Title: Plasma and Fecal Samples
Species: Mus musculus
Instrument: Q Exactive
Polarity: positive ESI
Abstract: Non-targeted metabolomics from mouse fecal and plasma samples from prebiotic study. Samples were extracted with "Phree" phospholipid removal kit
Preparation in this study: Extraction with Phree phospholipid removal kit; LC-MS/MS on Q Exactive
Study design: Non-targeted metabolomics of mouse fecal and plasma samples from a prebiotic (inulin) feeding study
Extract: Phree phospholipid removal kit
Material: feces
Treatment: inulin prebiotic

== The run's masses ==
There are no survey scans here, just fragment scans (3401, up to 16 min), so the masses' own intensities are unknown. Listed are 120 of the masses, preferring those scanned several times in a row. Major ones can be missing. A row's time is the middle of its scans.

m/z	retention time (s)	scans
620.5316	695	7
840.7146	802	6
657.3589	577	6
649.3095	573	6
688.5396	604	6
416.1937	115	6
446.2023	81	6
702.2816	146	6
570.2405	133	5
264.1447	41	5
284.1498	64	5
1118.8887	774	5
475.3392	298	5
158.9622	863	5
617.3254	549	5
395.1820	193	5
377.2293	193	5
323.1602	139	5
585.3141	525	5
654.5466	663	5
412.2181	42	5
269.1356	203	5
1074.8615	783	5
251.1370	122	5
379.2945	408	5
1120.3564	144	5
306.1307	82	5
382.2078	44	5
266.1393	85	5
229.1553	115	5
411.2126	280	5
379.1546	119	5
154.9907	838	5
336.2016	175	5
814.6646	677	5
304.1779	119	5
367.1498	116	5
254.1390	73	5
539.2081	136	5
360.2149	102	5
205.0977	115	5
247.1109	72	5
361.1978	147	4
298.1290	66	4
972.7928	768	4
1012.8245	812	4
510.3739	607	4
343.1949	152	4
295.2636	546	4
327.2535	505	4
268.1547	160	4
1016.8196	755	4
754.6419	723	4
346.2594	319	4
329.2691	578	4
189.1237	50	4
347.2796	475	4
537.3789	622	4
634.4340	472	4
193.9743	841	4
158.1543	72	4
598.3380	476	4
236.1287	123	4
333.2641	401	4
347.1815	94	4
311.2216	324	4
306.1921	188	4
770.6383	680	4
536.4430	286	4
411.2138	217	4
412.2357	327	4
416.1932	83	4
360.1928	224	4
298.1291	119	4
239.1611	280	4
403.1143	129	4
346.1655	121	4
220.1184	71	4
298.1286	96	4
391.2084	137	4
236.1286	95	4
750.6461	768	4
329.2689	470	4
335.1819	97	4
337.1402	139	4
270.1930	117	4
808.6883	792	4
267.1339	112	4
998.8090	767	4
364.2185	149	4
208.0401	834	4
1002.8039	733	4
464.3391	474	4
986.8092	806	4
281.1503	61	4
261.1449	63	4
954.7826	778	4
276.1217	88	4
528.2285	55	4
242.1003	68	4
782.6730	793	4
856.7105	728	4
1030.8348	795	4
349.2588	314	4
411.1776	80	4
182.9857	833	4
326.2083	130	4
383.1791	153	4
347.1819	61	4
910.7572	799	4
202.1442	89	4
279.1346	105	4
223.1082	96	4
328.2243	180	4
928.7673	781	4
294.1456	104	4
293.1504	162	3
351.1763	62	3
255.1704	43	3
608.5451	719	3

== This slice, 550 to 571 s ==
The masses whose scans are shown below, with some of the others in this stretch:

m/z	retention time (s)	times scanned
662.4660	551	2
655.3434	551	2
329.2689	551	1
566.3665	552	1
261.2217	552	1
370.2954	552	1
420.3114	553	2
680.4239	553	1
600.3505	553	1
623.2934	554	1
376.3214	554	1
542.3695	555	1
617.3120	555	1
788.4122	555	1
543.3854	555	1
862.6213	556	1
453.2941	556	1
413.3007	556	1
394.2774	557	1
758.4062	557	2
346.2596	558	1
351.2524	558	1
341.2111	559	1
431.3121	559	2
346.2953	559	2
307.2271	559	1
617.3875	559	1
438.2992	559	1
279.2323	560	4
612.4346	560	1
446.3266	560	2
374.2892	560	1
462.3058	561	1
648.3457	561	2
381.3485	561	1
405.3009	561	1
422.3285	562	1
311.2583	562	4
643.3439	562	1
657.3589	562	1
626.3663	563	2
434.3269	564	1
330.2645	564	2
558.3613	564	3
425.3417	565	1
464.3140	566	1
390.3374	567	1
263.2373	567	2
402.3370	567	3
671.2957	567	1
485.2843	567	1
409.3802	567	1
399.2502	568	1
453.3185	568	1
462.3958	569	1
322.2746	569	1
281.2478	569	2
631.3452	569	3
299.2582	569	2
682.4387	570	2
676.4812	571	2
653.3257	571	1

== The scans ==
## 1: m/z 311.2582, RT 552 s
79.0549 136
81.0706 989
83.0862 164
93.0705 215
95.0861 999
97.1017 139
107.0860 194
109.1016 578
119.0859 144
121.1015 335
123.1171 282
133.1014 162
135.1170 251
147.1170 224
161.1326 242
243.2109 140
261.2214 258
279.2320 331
Ion formula C19H35O3+; adduct and structure open. Estimated probability 1.00.
Peaks:
- 79.0549 = C6H7+
- 81.0706 = C6H9+
- 83.0862 = C6H11+
- 93.0705 = C7H9+
- 95.0861 = C7H11+
- 97.1017 = C7H13+
- 107.0860 = C8H11+
- 109.1016 = C8H13+
- 119.0859 = C9H11+
- 121.1015 = C9H13+
- 123.1171 = C9H15+
- 133.1014 = C10H13+
- 135.1170 = C10H15+
- 147.1170 = C11H15+
- 161.1326 = C12H17+
- 243.2109 = C18H27+
- 261.2214 = C18H29O+
- 279.2320 = C18H31O2+ (loss of CH4O)

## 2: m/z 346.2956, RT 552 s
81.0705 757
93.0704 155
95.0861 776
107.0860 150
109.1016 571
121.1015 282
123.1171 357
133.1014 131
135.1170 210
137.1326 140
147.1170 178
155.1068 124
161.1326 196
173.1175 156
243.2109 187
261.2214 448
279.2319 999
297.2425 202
Ion C19H40NO4+, likely [M+NH4]+ of C19H36O4; structure open. Estimated probability 0.98.
Peaks:
- 81.0705 = C6H9+
- 93.0704 = C7H9+
- 95.0861 = C7H11+
- 107.0860 = C8H11+
- 109.1016 = C8H13+
- 121.1015 = C9H13+
- 123.1171 = C9H15+
- 133.1014 = C10H13+
- 135.1170 = C10H15+
- 137.1326 = C10H17+
- 147.1170 = C11H15+
- 155.1068 = C9H15O2+
- 161.1326 = C12H17+
- 173.1175 = C9H17O3+
- 243.2109 = C18H27+
- 261.2214 = C18H29O+
- 279.2319 = C18H31O2+
- 297.2425 = C18H33O3+

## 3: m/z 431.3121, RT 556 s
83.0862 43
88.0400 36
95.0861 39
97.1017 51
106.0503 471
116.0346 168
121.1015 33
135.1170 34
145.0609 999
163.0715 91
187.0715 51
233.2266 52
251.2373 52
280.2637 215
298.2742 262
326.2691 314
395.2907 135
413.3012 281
Ion C22H43N2O6+, likely [M+H]+ of C22H42N2O6; structure open. Estimated probability 0.99.
Peaks:
- 83.0862 = C6H11+
- 97.1017 = C7H13+
- 106.0503 = C3H8NO3+
- 116.0346 = C4H6NO3+
- 145.0609 = C5H9N2O3+
- 163.0715 = C5H11N2O4+
- 187.0715 = C7H11N2O4+
- 233.2266 = C17H29+
- 251.2373 = C17H31O+
- 280.2637 = C18H34NO+
- 298.2742 = C18H36NO2+
- 326.2691 = C19H36NO3+
- 395.2907 = C22H39N2O4+ (loss of 2 H2O)
- 413.3012 = C22H41N2O5+ (loss of H2O)

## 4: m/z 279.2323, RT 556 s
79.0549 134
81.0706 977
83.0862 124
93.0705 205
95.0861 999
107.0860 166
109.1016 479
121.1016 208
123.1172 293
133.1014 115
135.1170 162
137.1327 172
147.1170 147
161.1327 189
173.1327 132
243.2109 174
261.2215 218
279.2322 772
Ion formula C18H31O2+; adduct and structure open. Estimated probability 1.00.
Peaks:
- 79.0549 = C6H7+
- 81.0706 = C6H9+
- 83.0862 = C6H11+
- 93.0705 = C7H9+
- 95.0861 = C7H11+
- 107.0860 = C8H11+
- 109.1016 = C8H13+
- 121.1016 = C9H13+
- 123.1172 = C9H15+
- 133.1014 = C10H13+
- 135.1170 = C10H15+
- 137.1327 = C10H17+
- 147.1170 = C11H15+
- 161.1327 = C12H17+
- 243.2109 = C18H27+ (loss of 2 H2O)
- 261.2215 = C18H29O+ (loss of H2O)
- 279.2322 = C18H31O2+ (precursor)

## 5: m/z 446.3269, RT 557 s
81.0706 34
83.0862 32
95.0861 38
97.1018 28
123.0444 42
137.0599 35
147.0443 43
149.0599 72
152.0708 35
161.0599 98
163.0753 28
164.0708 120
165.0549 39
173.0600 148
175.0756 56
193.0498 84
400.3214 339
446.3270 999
Ion formula C27H44NO4+; adduct and structure open. Estimated probability 0.97.
Peaks:
- 81.0706 = C6H9+
- 83.0862 = C6H11+
- 95.0861 = C7H11+
- 97.1018 = C7H13+
- 123.0444 = C7H7O2+
- 137.0599 = C8H9O2+
- 147.0443 = C9H7O2+
- 149.0599 = C9H9O2+
- 152.0708 = C8H10NO2+
- 161.0599 = C10H9O2+
- 163.0753 = C10H11O2+
- 164.0708 = C9H10NO2+
- 165.0549 = C9H9O3+
- 173.0600 = C11H9O2+
- 175.0756 = C11H11O2+
- 193.0498 = C10H9O4+
- 400.3214 = C26H42NO2+ (loss of CH2O2)
- 446.3270 = C27H44NO4+ (precursor)

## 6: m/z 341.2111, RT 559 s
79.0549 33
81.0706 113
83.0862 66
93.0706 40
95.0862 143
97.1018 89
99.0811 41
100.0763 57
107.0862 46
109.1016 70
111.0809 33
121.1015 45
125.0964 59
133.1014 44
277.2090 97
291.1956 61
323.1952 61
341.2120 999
Ion formula C22H29O3+; adduct and structure open. Estimated probability 1.00.
Chance of each structure for C22H30O4 [M+H-H2O]+:
- delta(9)-Tetrahydrocannabinolic acid, CCCCCc1cc2c(c(O)c1C(=O)O)C1C=C(C)CCC1C(C)(C)O2: 0.15
- something else: 0.85
Peaks:
- 79.0549 = C6H7+
- 81.0706 = C6H9+
- 83.0862 = C6H11+
- 93.0706 = C7H9+
- 95.0862 = C7H11+
- 97.1018 = C7H13+
- 99.0811 = C6H11O+
- 107.0862 = C8H11+
- 109.1016 = C8H13+
- 111.0809 = C7H11O+
- 121.1015 = C9H13+
- 125.0964 = C8H13O+
- 133.1014 = C10H13+
- 291.1956 = C18H27O3+ (loss of C4H2)
- 341.2120 = C22H29O3+ (precursor)

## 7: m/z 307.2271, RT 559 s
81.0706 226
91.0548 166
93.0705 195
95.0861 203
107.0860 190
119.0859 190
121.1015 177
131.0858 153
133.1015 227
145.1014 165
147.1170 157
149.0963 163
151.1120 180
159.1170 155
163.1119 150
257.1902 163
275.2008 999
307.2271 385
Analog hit: FA 18:2;O3 | [M+H-2H2O]+ | delta +14.0157 | +CH2. That gives C19H31O3+. Probably one more CH2 (methylated form or homolog); the site is not known. Treat the relationship as a lead only.
Peaks:
- 81.0706 = C6H9+
- 91.0548 = C7H7+
- 93.0705 = C7H9+
- 95.0861 = C7H11+
- 107.0860 = C8H11+
- 119.0859 = C9H11+
- 121.1015 = C9H13+
- 131.0858 = C10H11+
- 133.1015 = C10H13+
- 145.1014 = C11H13+
- 147.1170 = C11H15+
- 149.0963 = C10H13O+
- 151.1120 = C10H15O+
- 159.1170 = C12H15+
- 163.1119 = C11H15O+
- 257.1902 = C18H25O+
- 275.2008 = C18H27O2+ (loss of CH4O)
- 307.2271 = C19H31O3+ (precursor)

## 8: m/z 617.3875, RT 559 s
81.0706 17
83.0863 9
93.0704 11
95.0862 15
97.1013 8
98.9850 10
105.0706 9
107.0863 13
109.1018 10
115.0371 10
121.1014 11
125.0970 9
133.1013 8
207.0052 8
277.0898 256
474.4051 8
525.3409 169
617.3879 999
Ion C30H58NaO11+, likely [M+Na]+ of C30H58O11; structure open. Estimated probability 0.70.
Peaks:
- 81.0706 = C6H9+
- 93.0704 = C7H9+
- 95.0862 = C7H11+
- 107.0863 = C8H11+
- 121.1014 = C9H13+
- 277.0898 = C9H18NaO8+
- 525.3409 = C27H50NaO8+ (loss of C3H8O3)
- 617.3879 = C30H58NaO11+ (precursor)

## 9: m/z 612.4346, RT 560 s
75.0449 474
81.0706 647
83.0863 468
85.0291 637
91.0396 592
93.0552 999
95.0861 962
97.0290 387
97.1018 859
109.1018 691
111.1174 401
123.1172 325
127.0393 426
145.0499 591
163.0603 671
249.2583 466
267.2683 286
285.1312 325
Ion C30H62NO11+, likely [M+NH4]+ of C30H58O11; structure open. Estimated probability 0.81.
Peaks:
- 75.0449 = C3H7O2+
- 81.0706 = C6H9+
- 83.0863 = C6H11+
- 85.0291 = C4H5O2+
- 91.0396 = C3H7O3+
- 93.0552 = C3H9O3+
- 95.0861 = C7H11+
- 97.0290 = C5H5O2+
- 97.1018 = C7H13+
- 109.1018 = C8H13+
- 111.1174 = C8H15+
- 123.1172 = C9H15+
- 127.0393 = C6H7O3+
- 145.0499 = C6H9O4+
- 163.0603 = C6H11O5+
- 249.2583 = C18H33+
- 267.2683 = C18H35O+

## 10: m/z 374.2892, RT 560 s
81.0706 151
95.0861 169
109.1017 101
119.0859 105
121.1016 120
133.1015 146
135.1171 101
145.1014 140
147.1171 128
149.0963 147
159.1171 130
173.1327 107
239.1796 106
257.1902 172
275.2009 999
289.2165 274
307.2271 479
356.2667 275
Ion C20H40NO5+, likely [M+NH4]+ of C20H36O5; structure open. Estimated probability 0.93. Class: Fatty Acyls.
Peaks:
- 81.0706 = C6H9+
- 95.0861 = C7H11+
- 109.1017 = C8H13+
- 119.0859 = C9H11+
- 121.1016 = C9H13+
- 133.1015 = C10H13+
- 135.1171 = C10H15+
- 145.1014 = C11H13+
- 147.1171 = C11H15+
- 149.0963 = C10H13O+
- 159.1171 = C12H15+
- 173.1327 = C13H17+
- 257.1902 = C18H25O+
- 275.2009 = C18H27O2+
- 289.2165 = C19H29O2+
- 307.2271 = C19H31O3+

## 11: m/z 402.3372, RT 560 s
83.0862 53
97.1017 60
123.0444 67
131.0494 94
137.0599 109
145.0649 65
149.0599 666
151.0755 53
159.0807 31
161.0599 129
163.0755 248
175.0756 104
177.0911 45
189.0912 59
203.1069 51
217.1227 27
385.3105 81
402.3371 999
Ion formula C26H44NO2+; adduct and structure open. Estimated probability 0.99.
Peaks:
- 83.0862 = C6H11+
- 97.1017 = C7H13+
- 123.0444 = C7H7O2+
- 131.0494 = C9H7O+
- 137.0599 = C8H9O2+
- 145.0649 = C10H9O+
- 149.0599 = C9H9O2+
- 151.0755 = C9H11O2+
- 159.0807 = C11H11O+
- 161.0599 = C10H9O2+
- 163.0755 = C10H11O2+
- 175.0756 = C11H11O2+
- 177.0911 = C11H13O2+
- 189.0912 = C12H13O2+
- 203.1069 = C13H15O2+
- 217.1227 = C14H17O2+
- 385.3105 = C26H41O2+ (loss of NH3)
- 402.3371 = C26H44NO2+ (precursor)

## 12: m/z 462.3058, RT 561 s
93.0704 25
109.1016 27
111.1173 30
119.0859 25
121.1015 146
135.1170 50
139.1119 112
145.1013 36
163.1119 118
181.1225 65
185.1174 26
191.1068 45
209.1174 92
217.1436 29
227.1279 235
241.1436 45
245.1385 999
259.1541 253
Ion C23H44NO8+, likely [M+NH4]+ of C23H40O8; structure open. Estimated probability 0.72.
Peaks:
- 121.1015 = C9H13+
- 135.1170 = C10H15+
- 139.1119 = C9H15O+
- 163.1119 = C11H15O+
- 181.1225 = C11H17O2+
- 191.1068 = C12H15O2+
- 209.1174 = C12H17O3+
- 227.1279 = C12H19O4+
- 241.1436 = C13H21O4+
- 245.1385 = C12H21O5+
- 259.1541 = C13H23O5+

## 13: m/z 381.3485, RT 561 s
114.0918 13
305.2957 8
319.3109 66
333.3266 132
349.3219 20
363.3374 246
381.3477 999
Ion formula C23H45N2O2+; adduct and structure open. Estimated probability 0.99.
Peaks:
- 114.0918 = C6H12NO+
- 319.3109 = C21H39N2+ (loss of C2H6O2)
- 333.3266 = C22H41N2+ (loss of CH4O2)
- 349.3219 = C22H41N2O+ (loss of CH4O)
- 363.3374 = C23H43N2O+ (loss of H2O)
- 381.3477 = C23H45N2O2+ (precursor)

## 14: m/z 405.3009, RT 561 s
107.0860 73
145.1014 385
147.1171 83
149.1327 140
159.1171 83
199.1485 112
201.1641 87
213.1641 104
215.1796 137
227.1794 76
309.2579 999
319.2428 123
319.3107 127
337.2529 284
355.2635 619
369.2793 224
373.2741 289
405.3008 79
[M+H]+ of methyl (3alpha)-3-hydroxy-12-oxocholan-24-oate (C25H40O4); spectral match. COC(=O)CCC(C)C1CCC2C3CCC4CC(O)CCC4(C)C3CC(=O)C12C.
Peaks:
- 107.0860 = C8H11+
- 145.1014 = C11H13+
- 147.1171 = C11H15+
- 149.1327 = C11H17+
- 159.1171 = C12H15+
- 199.1485 = C15H19+
- 201.1641 = C15H21+
- 213.1641 = C16H21+
- 215.1796 = C16H23+
- 227.1794 = C17H23+
- 309.2579 = C23H33+
- 319.2428 = C24H31+
- 337.2529 = C24H33O+
- 355.2635 = C24H35O2+
- 369.2793 = C25H37O2+ (loss of 2 H2O)
- 373.2741 = C24H37O3+ (loss of CH4O)
- 405.3008 = C25H41O4+ (precursor)

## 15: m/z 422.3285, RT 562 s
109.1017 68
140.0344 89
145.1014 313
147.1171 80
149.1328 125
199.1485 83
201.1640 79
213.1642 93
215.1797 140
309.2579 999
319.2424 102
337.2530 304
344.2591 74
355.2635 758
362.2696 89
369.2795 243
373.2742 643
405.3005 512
Elutes with scan 14, and together they fit one molecule, C25H40O4, as [M+H]+ there and [M+NH4]+ here. Without that clue: Candidate ion formulas, none certain: C25H44NO4+, score 0.76. Under C25H44NO4+: assigned product ions: 405.3005 C25H41O4+, 373.2742 C24H37O3+, 369.2795 C25H37O2+, 362.2696 C22H36NO3+, 355.2635 C24H35O2+, 344.2591 C22H34NO2+, 337.2530 C24H33O+, 319.2424 C24H31+, 309.2579 C23H33+, 215.1797 C16H23+, 213.1642 C16H21+, 201.1640 C15H21+, 199.1485 C15H19+, 149.1328 C11H17+, 147.1171 C11H15+, 145.1014 C11H13+, 109.1017 C8H13+.

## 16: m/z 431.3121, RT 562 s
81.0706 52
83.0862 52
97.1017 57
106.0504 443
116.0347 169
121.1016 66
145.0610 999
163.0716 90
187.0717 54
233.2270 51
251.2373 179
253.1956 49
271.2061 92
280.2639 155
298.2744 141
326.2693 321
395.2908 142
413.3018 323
Ion C22H43N2O6+, likely [M+H]+ of C22H42N2O6; structure open. Estimated probability 0.97.
Peaks:
- 81.0706 = C6H9+
- 83.0862 = C6H11+
- 97.1017 = C7H13+
- 106.0504 = C3H8NO3+
- 116.0347 = C4H6NO3+
- 121.1016 = C9H13+
- 145.0610 = C5H9N2O3+
- 163.0716 = C5H11N2O4+
- 187.0717 = C7H11N2O4+
- 233.2270 = C17H29+
- 251.2373 = C17H31O+
- 253.1956 = C19H25+
- 271.2061 = C19H27O+
- 280.2639 = C18H34NO+
- 298.2744 = C18H36NO2+
- 326.2693 = C19H36NO3+
- 395.2908 = C22H39N2O4+ (loss of 2 H2O)
- 413.3018 = C22H41N2O5+ (loss of H2O)

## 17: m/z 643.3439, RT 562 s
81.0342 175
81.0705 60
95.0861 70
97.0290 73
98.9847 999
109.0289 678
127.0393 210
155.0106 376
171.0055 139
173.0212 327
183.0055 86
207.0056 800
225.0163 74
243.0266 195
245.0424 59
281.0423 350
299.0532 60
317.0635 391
By mass alone: 127.0393 C6H7O3+, 109.0289 C6H5O2+, 97.0290 C5H5O2+, 95.0861 C7H11+, 81.0705 C6H9+, 81.0342 C5H5O+. Candidate ion formulas, none certain: C34H52NaO10+, score 0.11.

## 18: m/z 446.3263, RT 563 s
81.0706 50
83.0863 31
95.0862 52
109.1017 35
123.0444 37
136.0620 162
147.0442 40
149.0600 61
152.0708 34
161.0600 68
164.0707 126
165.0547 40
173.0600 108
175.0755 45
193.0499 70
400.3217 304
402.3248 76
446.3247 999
Precursor loses CH2O2 to 400.3217. By mass alone: 136.0620 C5H6N5+, 123.0444 C7H7O2+, 109.1017 C8H13+, 95.0862 C7H11+, 83.0863 C6H11+, 81.0706 C6H9+.

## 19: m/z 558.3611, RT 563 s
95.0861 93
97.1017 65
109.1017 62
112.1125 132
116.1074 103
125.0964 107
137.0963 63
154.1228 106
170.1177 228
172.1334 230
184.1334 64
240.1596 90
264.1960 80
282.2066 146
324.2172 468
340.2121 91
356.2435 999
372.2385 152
By mass alone: 137.0963 C9H13O+, 125.0964 C8H13O+, 116.1074 C6H14NO+, 112.1125 C7H14N+, 109.1017 C8H13+, 97.1017 C7H13+, 95.0861 C7H11+.

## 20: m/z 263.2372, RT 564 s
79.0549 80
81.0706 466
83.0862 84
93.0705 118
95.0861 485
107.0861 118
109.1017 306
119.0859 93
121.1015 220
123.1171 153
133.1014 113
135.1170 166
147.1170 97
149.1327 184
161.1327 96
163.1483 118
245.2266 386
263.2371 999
Ion formula C18H31O+; adduct and structure open. Estimated probability 1.00.
Peaks:
- 79.0549 = C6H7+
- 81.0706 = C6H9+
- 83.0862 = C6H11+
- 93.0705 = C7H9+
- 95.0861 = C7H11+
- 107.0861 = C8H11+
- 109.1017 = C8H13+
- 119.0859 = C9H11+
- 121.1015 = C9H13+
- 123.1171 = C9H15+
- 133.1014 = C10H13+
- 135.1170 = C10H15+
- 147.1170 = C11H15+
- 149.1327 = C11H17+
- 161.1327 = C12H17+
- 163.1483 = C12H19+
- 245.2266 = C18H29+ (loss of H2O)
- 263.2371 = C18H31O+ (precursor)

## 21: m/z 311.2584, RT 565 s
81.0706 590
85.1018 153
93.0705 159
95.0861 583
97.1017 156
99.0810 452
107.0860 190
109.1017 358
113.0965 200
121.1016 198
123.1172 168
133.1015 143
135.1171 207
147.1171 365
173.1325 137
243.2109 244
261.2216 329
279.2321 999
Ion formula C19H35O3+; adduct and structure open. Estimated probability 1.00. Class: Fatty Acyls.
Peaks:
- 81.0706 = C6H9+
- 85.1018 = C6H13+
- 93.0705 = C7H9+
- 95.0861 = C7H11+
- 97.1017 = C7H13+
- 99.0810 = C6H11O+
- 107.0860 = C8H11+
- 109.1017 = C8H13+
- 113.0965 = C7H13O+
- 121.1016 = C9H13+
- 123.1172 = C9H15+
- 133.1015 = C10H13+
- 135.1171 = C10H15+
- 147.1171 = C11H15+
- 243.2109 = C18H27+
- 261.2216 = C18H29O+
- 279.2321 = C18H31O2+ (loss of CH4O)

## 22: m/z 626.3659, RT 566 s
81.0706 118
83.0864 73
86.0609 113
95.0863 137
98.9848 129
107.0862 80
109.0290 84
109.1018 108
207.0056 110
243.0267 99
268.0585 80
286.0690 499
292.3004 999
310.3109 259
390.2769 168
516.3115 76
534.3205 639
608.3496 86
By mass alone: 109.1018 C8H13+, 109.0290 C6H5O2+, 107.0862 C8H11+, 95.0863 C7H11+, 86.0609 C4H8NO+, 83.0864 C6H11+, 81.0706 C6H9+. Candidate ion formulas, none certain: C29H57NO11P+, score 0.11.

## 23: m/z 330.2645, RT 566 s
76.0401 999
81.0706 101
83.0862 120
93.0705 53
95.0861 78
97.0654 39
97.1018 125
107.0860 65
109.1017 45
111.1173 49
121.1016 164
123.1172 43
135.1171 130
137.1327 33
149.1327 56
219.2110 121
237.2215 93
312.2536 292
[M+H]+ of 3-hydroxyhexadecanoyl glycine (C18H35NO4); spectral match. CCCCCCCCCCCCCC(O)CC(=O)NCC(=O)O Chain isomers are possible.
Peaks:
- 76.0401 = C2H6NO2+
- 81.0706 = C6H9+
- 83.0862 = C6H11+
- 93.0705 = C7H9+
- 95.0861 = C7H11+
- 97.0654 = C6H9O+
- 97.1018 = C7H13+
- 107.0860 = C8H11+
- 109.1017 = C8H13+
- 111.1173 = C8H15+
- 121.1016 = C9H13+
- 123.1172 = C9H15+
- 135.1171 = C10H15+
- 137.1327 = C10H17+
- 149.1327 = C11H17+
- 219.2110 = C16H27+
- 237.2215 = C16H29O+ (loss of C2H7NO3)
- 312.2536 = C18H34NO3+ (loss of H2O)

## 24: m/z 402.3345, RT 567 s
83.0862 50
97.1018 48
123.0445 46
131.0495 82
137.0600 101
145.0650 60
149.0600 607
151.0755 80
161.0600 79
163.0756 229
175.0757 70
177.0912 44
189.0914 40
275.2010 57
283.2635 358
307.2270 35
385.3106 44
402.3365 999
Best ion formula, uncertain: C26H44NO2+. Estimated probability 0.71.
Peaks:
- 83.0862 = C6H11+
- 97.1018 = C7H13+
- 123.0445 = C7H7O2+
- 131.0495 = C9H7O+
- 137.0600 = C8H9O2+
- 145.0650 = C10H9O+
- 149.0600 = C9H9O2+
- 151.0755 = C9H11O2+
- 161.0600 = C10H9O2+
- 163.0756 = C10H11O2+
- 175.0757 = C11H11O2+
- 177.0912 = C11H13O2+
- 189.0914 = C12H13O2+
- 275.2010 = C18H27O2+
- 283.2635 = C18H35O2+
- 385.3106 = C26H41O2+ (loss of NH3)
- 402.3365 = C26H44NO2+ (precursor)

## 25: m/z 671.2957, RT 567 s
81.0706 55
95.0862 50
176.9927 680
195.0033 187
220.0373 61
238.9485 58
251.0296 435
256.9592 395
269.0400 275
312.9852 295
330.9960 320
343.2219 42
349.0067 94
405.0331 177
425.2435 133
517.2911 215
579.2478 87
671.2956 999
Ion C27H54NaO13P2+, likely [M+Na]+ of C27H54O13P2; structure open. Estimated probability 0.83. Class: Glycerophospholipids.
Peaks:
- 81.0706 = C6H9+
- 95.0862 = C7H11+
- 176.9927 = C3H7NaO5P+
- 195.0033 = C3H9NaO6P+
- 238.9485 = C3H6NaO7P2+
- 251.0296 = C6H13NaO7P+
- 256.9592 = C3H8NaO8P2+
- 312.9852 = C6H12NaO9P2+
- 405.0331 = C9H20NaO12P2+
- 425.2435 = C21H39NaO5P+
- 517.2911 = C24H47NaO8P+
- 671.2956 = C27H54NaO13P2+ (precursor)

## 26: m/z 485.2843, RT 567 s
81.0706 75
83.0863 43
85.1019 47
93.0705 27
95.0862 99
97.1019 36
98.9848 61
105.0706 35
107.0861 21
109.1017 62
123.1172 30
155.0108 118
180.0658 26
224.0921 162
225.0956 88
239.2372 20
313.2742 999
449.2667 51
By mass alone: 109.1017 C8H13+, 95.0862 C7H11+, 81.0706 C6H9+.

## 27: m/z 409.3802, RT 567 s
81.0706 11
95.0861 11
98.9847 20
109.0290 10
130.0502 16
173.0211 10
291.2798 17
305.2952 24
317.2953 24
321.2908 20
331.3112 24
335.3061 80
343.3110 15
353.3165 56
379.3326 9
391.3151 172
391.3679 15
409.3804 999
By mass alone: 130.0502 C5H8NO3+, 109.0290 C6H5O2+, 95.0861 C7H11+, 81.0706 C6H9+.

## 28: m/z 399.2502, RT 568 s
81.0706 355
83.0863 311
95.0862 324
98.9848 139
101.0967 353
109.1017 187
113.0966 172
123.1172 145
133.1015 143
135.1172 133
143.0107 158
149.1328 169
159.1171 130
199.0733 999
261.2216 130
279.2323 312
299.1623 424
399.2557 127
[M+H]+ of C18H39O7P; best candidate, uncertain: Tri(butoxyethyl)phosphate, CCCCOCCOP(=O)(OCCOCCCC)OCCOCCCC. Estimated probability 0.56.
Chance of each structure for C18H39O7P [M+H]+:
- Tri(butoxyethyl)phosphate, CCCCOCCOP(=O)(OCCOCCCC)OCCOCCCC: 0.56
- something else: 0.44
Peaks:
- 81.0706 = C6H9+
- 83.0863 = C6H11+
- 95.0862 = C7H11+
- 98.9848 = H4O4P+
- 101.0967 = C6H13O+
- 109.1017 = C8H13+
- 113.0966 = C7H13O+
- 123.1172 = C9H15+
- 133.1015 = C10H13+
- 135.1172 = C10H15+
- 143.0107 = C2H8O5P+
- 149.1328 = C11H17+
- 159.1171 = C12H15+
- 199.0733 = C6H16O5P+
- 299.1623 = C12H28O6P+
- 399.2557 = C18H40O7P+ (precursor)

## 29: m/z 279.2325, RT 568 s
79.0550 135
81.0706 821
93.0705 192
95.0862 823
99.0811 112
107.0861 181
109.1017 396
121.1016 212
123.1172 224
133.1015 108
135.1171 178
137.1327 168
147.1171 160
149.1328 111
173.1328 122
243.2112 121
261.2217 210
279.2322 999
C18H30O2, seen as [M+H]+: FA 18:3.
Peaks:
- 79.0550 = C6H7+
- 81.0706 = C6H9+
- 93.0705 = C7H9+
- 95.0862 = C7H11+
- 107.0861 = C8H11+
- 109.1017 = C8H13+
- 121.1016 = C9H13+
- 123.1172 = C9H15+
- 133.1015 = C10H13+
- 135.1171 = C10H15+
- 137.1327 = C10H17+
- 147.1171 = C11H15+
- 149.1328 = C11H17+
- 243.2112 = C18H27+ (loss of 2 H2O)
- 261.2217 = C18H29O+ (loss of H2O)
- 279.2322 = C18H31O2+ (precursor)

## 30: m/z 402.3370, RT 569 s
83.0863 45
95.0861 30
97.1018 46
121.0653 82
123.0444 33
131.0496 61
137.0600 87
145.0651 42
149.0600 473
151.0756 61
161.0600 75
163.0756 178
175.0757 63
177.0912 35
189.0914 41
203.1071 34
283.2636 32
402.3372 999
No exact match. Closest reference: a known compound, CCCCCCCCCCCCCCCCCCNC(C(=O)O)c1ccccc1 ([M+H]+ 404.3523), shifted by -2.0157 (-H2). Formula C26H43NO2, [M+H]+. The formula is firmer than the structure.
Peaks:
- 83.0863 = C6H11+
- 95.0861 = C7H11+
- 121.0653 = C8H9O+
- 123.0444 = C7H7O2+
- 131.0496 = C9H7O+
- 137.0600 = C8H9O2+
- 145.0651 = C10H9O+
- 149.0600 = C9H9O2+
- 151.0756 = C9H11O2+
- 161.0600 = C10H9O2+
- 163.0756 = C10H11O2+
- 175.0757 = C11H11O2+
- 177.0912 = C11H13O2+
- 189.0914 = C12H13O2+
- 402.3372 = C26H44NO2+ (precursor)

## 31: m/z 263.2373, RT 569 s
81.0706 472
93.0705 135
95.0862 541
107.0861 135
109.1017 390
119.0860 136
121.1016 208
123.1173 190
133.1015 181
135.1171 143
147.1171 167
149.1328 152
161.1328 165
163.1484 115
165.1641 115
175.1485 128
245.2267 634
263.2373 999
Ion formula C18H31O+; adduct and structure open. Estimated probability 1.00. Class: Fatty Acyls.
Peaks:
- 81.0706 = C6H9+
- 93.0705 = C7H9+
- 95.0862 = C7H11+
- 107.0861 = C8H11+
- 109.1017 = C8H13+
- 119.0860 = C9H11+
- 121.1016 = C9H13+
- 123.1173 = C9H15+
- 133.1015 = C10H13+
- 135.1171 = C10H15+
- 147.1171 = C11H15+
- 149.1328 = C11H17+
- 161.1328 = C12H17+
- 163.1484 = C12H19+
- 165.1641 = C12H21+ (loss of C6H10O)
- 175.1485 = C13H19+ (loss of C5H12O)
- 245.2267 = C18H29+ (loss of H2O)
- 263.2373 = C18H31O+ (precursor)

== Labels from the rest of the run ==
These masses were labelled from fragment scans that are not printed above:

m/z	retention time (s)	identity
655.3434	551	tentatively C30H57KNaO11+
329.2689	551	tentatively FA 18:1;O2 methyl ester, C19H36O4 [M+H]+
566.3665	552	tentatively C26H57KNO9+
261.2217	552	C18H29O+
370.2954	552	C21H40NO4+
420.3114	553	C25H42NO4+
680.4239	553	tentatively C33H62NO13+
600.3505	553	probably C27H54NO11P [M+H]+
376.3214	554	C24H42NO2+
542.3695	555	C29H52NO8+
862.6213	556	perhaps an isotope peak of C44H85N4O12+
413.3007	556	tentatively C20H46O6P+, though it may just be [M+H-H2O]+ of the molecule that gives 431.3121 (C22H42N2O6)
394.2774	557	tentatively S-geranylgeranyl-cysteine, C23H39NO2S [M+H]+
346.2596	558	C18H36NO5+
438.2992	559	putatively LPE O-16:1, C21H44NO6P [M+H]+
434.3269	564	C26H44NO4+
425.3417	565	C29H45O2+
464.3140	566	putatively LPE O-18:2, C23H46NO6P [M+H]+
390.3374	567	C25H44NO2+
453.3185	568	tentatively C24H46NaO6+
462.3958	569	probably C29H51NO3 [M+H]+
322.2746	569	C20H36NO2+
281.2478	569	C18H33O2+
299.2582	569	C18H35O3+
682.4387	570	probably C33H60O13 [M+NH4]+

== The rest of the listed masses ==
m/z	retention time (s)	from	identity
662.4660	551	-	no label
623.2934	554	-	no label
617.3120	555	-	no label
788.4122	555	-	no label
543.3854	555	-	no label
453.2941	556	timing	probably [M+Na]+ of the molecule that gives 431.3121 (C22H42N2O6)
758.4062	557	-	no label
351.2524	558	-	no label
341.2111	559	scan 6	C22H29O3+
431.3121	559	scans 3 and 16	probably C22H42N2O6 [M+H]+
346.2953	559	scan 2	probably C19H36O4 [M+NH4]+
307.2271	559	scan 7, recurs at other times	C19H31O3+ (perhaps background, or a peak's tail)
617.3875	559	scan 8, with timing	probably [M+Na]+ of the molecule that gives 612.4346 (C30H58O11)
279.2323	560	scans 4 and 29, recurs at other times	putatively FA 18:3, C18H30O2 [M+H]+ (perhaps background, or a peak's tail)
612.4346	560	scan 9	probably C30H58O11 [M+NH4]+
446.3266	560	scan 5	C27H44NO4+
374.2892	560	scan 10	probably C20H36O5 [M+NH4]+
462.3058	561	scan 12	probably C23H40O8 [M+NH4]+
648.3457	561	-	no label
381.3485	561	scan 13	C23H45N2O2+
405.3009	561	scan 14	putatively methyl (3alpha)-3-hydroxy-12-oxocholan-24-oate, C25H40O4 [M+H]+
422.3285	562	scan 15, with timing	probably [M+NH4]+ of the molecule that gives 405.3009 (C25H40O4)
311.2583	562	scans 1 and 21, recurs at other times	C19H35O3+ (perhaps background, or a peak's tail)
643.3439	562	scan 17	no label
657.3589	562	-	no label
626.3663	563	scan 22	no label
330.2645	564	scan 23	putatively 3-hydroxyhexadecanoyl glycine or an isomer, C18H35NO4 [M+H]+
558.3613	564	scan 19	no label
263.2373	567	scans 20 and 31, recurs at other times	C18H31O+ (perhaps background, or a peak's tail)
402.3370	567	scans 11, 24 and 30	probably C26H43NO2 [M+H]+
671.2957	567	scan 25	probably C27H54O13P2 [M+Na]+
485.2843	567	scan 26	no label
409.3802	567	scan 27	no label
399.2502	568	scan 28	tentatively Tri(butoxyethyl)phosphate, C18H39O7P [M+H]+, usually a lab contaminant
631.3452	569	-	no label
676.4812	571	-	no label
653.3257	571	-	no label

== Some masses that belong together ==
- At 559 s, 2 masses probably come from one molecule, C22H42N2O6: 431.3121 [M+H]+ and 453.2941 [M+Na]+.
- At 560 s, 2 masses probably come from one molecule, C30H58O11: 612.4346 [M+NH4]+ and 617.3875 [M+Na]+.
- At 561 s, 2 masses probably come from one molecule, putatively methyl (3alpha)-3-hydroxy-12-oxocholan-24-oate (C25H40O4): 405.3009 [M+H]+ and 422.3285 [M+NH4]+.